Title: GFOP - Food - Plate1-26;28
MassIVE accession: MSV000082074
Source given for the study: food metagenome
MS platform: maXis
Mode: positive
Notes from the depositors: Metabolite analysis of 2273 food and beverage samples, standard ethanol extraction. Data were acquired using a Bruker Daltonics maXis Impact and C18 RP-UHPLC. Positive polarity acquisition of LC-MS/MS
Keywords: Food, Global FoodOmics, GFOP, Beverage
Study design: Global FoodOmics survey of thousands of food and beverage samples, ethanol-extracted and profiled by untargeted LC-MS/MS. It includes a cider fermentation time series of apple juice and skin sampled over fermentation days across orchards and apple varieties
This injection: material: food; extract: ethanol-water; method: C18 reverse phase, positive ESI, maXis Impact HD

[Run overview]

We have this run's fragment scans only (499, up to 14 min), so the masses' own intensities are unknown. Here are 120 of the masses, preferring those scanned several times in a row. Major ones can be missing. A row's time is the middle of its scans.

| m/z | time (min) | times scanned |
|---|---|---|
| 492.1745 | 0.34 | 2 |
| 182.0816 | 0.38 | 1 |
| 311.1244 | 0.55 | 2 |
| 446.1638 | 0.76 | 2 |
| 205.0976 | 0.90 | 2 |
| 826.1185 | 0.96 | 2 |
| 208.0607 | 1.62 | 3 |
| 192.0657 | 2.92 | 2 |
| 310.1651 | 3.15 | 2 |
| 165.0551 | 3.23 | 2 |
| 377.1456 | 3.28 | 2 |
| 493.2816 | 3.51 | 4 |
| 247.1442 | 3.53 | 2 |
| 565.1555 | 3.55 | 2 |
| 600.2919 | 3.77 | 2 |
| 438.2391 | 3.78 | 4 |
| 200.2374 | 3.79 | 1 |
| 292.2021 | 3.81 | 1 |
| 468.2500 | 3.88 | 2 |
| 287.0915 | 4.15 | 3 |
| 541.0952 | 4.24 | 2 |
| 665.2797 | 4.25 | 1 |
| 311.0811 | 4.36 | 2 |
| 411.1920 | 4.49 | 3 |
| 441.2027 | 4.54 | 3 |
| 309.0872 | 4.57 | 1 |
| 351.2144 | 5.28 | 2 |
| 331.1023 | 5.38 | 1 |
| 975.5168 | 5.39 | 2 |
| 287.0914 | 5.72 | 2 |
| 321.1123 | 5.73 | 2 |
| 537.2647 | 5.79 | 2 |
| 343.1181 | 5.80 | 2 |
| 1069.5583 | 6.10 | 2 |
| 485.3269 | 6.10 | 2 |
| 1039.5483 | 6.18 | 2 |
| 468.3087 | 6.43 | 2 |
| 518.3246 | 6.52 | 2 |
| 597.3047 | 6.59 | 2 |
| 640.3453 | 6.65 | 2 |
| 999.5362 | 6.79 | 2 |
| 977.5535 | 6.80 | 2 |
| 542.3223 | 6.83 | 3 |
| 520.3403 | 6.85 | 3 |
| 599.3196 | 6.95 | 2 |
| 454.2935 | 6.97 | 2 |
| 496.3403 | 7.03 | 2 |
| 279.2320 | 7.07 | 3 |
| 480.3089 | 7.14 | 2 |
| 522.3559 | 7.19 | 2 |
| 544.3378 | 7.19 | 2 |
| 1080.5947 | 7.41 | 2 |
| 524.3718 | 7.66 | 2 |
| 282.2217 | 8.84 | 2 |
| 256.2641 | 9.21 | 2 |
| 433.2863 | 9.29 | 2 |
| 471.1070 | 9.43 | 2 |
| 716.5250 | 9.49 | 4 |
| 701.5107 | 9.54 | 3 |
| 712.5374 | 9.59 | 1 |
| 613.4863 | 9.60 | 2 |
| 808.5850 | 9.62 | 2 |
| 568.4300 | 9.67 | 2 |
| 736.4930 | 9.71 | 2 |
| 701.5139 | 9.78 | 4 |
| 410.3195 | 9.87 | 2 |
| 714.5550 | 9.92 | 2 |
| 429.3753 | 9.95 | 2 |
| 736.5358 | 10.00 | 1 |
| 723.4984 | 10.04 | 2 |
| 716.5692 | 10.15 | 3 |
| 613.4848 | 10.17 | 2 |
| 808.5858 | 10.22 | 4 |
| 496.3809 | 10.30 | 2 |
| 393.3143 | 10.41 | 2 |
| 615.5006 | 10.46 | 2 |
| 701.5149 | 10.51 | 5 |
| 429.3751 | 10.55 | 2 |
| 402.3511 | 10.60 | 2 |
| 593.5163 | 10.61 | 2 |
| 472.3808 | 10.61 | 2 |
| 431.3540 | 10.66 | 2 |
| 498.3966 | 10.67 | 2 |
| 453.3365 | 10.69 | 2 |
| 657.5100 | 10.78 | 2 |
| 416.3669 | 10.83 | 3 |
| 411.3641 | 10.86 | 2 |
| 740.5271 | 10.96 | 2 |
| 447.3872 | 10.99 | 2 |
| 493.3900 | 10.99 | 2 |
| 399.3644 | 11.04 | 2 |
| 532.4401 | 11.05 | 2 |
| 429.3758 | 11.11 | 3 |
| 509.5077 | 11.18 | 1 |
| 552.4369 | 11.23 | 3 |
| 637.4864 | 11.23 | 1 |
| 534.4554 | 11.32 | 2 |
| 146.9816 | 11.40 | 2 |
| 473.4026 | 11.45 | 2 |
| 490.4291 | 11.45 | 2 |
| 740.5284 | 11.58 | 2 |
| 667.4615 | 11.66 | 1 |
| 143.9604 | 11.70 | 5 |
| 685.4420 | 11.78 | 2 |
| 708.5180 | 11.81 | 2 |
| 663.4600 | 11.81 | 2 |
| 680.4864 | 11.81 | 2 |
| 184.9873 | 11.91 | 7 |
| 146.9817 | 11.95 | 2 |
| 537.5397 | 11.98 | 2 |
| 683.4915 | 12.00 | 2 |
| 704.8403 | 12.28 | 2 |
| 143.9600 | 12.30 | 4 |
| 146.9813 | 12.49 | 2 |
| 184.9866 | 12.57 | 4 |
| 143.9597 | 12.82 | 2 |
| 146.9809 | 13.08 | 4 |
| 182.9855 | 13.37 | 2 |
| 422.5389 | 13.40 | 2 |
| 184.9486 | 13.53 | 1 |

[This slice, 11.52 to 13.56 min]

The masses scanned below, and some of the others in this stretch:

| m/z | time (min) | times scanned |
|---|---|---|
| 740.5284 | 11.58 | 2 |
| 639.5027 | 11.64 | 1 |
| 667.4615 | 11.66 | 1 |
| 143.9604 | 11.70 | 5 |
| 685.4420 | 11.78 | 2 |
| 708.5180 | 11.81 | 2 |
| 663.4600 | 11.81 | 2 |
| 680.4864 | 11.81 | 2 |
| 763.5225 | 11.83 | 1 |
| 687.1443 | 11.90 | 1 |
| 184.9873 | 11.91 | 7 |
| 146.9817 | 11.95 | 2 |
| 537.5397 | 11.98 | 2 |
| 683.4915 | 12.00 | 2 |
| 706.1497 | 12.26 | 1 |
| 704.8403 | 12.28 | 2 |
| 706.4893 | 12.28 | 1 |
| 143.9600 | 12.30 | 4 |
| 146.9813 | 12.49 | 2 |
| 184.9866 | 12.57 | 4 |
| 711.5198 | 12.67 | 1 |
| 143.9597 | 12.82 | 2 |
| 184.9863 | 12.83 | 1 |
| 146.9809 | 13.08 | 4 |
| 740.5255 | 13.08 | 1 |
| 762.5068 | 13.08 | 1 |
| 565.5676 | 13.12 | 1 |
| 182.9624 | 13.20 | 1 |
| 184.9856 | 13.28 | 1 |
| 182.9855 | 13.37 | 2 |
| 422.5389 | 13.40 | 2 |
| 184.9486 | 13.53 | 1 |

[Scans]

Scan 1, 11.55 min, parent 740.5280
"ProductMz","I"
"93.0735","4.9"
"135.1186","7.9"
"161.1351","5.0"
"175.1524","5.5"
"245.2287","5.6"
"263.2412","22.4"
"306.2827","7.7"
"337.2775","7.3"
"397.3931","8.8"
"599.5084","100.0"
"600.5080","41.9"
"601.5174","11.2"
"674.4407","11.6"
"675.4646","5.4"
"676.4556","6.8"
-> Best ion formula, uncertain: C37H70N7O8+. The call may need more than this one scan. Estimated probability 0.59.
Possible structures for C37H69N7O8 [M+H]+ (probability): Hypocrin NPDG A, CCCCCCCC(=O)NC(C)(C)C(=O)NCC(=O)NC(C(=O)NC(C)(C)C(=O)NCC(=O)NC(C(=O)NC(CO)CC(C)C)C(C)CC)C(C)C 0.18; other 0.82
Peak formulas, by exact mass: 600.5080 C32H66N5O5+

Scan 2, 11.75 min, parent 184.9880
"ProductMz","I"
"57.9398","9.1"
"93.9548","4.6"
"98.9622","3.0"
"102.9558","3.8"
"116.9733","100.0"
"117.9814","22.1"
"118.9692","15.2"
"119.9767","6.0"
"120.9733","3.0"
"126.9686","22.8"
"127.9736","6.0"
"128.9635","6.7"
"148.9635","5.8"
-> Likely inorganic or metal-containing ion. Estimated probability 0.80.

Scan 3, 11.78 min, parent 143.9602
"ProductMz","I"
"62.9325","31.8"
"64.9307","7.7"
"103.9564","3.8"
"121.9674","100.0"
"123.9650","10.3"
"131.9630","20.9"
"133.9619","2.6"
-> Likely inorganic or metal-containing ion. Estimated probability 0.80.

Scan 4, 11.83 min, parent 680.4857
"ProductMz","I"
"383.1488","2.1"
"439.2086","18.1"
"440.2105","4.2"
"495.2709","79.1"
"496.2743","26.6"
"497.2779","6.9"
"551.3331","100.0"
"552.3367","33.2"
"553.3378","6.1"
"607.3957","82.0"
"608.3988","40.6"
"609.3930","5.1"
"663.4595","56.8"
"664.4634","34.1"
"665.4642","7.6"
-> Neutral losses: NH3 to 663.4595. No confident formula. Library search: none.

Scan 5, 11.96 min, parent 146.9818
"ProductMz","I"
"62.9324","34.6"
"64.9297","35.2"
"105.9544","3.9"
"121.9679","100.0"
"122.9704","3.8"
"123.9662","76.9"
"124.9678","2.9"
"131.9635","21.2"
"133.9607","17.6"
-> Likely inorganic or metal-containing ion. Estimated probability 0.80.

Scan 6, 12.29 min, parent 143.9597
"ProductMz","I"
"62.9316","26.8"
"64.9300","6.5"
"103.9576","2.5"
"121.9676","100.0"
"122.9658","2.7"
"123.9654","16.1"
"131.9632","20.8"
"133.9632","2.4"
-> Likely inorganic or metal-containing ion. Estimated probability 0.80.

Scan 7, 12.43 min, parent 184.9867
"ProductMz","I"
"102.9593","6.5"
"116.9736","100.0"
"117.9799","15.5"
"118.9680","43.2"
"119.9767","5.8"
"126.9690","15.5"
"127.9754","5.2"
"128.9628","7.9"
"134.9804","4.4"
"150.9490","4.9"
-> Likely inorganic or metal-containing ion. Estimated probability 0.80.

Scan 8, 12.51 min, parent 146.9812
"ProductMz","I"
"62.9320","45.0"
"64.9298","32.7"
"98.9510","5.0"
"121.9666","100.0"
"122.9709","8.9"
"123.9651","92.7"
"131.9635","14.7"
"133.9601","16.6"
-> Likely inorganic or metal-containing ion. Estimated probability 0.80.

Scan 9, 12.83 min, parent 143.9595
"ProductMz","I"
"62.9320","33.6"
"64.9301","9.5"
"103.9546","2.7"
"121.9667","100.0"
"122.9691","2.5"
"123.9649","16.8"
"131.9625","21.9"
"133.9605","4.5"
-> Likely inorganic or metal-containing ion. Estimated probability 0.80.

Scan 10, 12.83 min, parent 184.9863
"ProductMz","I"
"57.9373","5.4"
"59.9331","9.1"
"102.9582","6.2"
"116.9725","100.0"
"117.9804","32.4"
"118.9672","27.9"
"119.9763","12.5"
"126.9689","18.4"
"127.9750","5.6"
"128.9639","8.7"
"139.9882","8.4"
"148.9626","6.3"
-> Likely inorganic or metal-containing ion. Estimated probability 0.80.

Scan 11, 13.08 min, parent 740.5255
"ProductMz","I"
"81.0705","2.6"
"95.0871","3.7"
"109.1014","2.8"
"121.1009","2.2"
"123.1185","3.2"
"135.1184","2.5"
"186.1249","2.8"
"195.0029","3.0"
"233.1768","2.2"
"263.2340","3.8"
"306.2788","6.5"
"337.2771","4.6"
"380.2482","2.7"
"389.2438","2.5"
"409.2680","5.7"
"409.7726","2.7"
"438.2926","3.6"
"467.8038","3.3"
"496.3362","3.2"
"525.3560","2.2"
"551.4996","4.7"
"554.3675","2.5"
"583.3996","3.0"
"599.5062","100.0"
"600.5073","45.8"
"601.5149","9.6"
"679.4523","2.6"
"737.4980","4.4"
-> phosphatidylethanolamine; PE 36:4; C41H74NO8P; [M+H]+.
Peak formulas, by exact mass: 599.5062 C39H67O4+; 306.2788 C20H36NO+

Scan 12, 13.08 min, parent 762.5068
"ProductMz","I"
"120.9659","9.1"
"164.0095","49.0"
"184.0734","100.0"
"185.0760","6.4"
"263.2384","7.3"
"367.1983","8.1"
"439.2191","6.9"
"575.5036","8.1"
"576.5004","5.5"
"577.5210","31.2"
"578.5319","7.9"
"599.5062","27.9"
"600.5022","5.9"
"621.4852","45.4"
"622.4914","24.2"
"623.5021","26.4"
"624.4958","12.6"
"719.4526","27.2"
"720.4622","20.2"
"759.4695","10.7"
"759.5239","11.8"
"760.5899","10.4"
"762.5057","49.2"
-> Elutes with scan 11, and the two masses fit one molecule, C41H74NO8P, as [M+H]+ there and [M+Na]+ here. That would make the ion C41H74NNaO8P+.
Peak formulas, by exact mass: 762.5057 C41H74NNaO8P+ (precursor); 720.4622 C38H68NNaO8P+ (loss of C3H6); 719.4526 C38H67NNaO8P+•; 621.4852 C39H66NaO4+; 599.5062 C39H67O4+; 578.5319 C40H68NO+; 263.2384 C18H31O+; 164.0095 C2H8NNaO4P+

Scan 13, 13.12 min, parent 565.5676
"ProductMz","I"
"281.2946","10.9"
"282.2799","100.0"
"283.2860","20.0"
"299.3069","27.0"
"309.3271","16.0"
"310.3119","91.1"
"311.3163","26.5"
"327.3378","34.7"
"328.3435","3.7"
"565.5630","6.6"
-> Tentatively N-[2-(hexadecanoylamino)ethyl]octadecanamide, CCCCCCCCCCCCCCCCCC(=O)NCCNC(=O)CCCCCCCCCCCCCCC or a related isomer (C36H72N2O2, [M+H]+). Estimated probability 0.64. Class: Fatty Acyls.
Peak formulas, by exact mass: 565.5630 C36H73N2O2+ (precursor); 327.3378 C20H43N2O+; 310.3119 C20H40NO+; 309.3271 C20H41N2+; 299.3069 C18H39N2O+; 282.2799 C18H36NO+; 281.2946 C18H37N2+

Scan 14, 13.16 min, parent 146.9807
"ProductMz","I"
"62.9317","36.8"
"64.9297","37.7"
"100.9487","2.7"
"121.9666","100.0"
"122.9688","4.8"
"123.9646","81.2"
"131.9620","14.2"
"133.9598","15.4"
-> Likely inorganic or metal-containing ion. Estimated probability 0.80.

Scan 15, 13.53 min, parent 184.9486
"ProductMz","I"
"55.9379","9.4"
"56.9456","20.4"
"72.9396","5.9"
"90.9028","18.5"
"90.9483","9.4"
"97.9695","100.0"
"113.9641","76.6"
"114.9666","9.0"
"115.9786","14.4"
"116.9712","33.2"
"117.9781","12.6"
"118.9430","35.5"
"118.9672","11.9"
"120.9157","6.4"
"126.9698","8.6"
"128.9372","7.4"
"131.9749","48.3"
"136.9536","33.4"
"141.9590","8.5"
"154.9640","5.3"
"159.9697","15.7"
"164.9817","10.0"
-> Likely inorganic or metal-containing ion. Estimated probability 0.80.

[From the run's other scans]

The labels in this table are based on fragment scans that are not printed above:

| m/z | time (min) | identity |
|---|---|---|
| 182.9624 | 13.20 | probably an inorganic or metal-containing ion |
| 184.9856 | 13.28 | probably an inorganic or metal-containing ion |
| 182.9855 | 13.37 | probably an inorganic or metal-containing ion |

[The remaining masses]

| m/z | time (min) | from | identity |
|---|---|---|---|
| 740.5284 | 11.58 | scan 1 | tentatively C37H70N7O8+ |
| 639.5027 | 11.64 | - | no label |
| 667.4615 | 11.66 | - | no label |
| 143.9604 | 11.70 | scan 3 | probably an inorganic or metal-containing ion |
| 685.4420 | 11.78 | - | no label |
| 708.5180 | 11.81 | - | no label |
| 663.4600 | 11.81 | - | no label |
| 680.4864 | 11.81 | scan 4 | no label |
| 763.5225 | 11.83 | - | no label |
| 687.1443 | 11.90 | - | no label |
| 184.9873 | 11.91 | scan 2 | probably an inorganic or metal-containing ion |
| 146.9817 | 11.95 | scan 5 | probably an inorganic or metal-containing ion |
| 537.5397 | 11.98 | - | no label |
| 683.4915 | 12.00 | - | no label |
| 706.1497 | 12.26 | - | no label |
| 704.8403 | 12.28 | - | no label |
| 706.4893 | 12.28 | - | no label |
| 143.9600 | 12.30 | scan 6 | probably an inorganic or metal-containing ion |
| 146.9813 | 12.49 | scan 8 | probably an inorganic or metal-containing ion |
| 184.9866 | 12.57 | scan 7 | probably an inorganic or metal-containing ion |
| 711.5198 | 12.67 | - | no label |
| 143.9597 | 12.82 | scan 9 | probably an inorganic or metal-containing ion |
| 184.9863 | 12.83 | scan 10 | probably an inorganic or metal-containing ion |
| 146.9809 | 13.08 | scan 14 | probably an inorganic or metal-containing ion |
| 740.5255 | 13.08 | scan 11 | PE 36:4, C41H74NO8P [M+H]+ |
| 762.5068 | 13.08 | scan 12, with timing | probably [M+Na]+ of the molecule that gives 740.5255 (PE 36:4) |
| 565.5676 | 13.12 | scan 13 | tentatively N-[2-(hexadecanoylamino)ethyl]octadecanamide or an isomer, C36H72N2O2 [M+H]+, usually a lab contaminant |
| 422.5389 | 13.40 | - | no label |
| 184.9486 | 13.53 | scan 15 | probably an inorganic or metal-containing ion |

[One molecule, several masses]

- At 13.08 min, 2 masses probably come from one molecule, PE 36:4 (C41H74NO8P): 740.5255 [M+H]+ and 762.5068 [M+Na]+.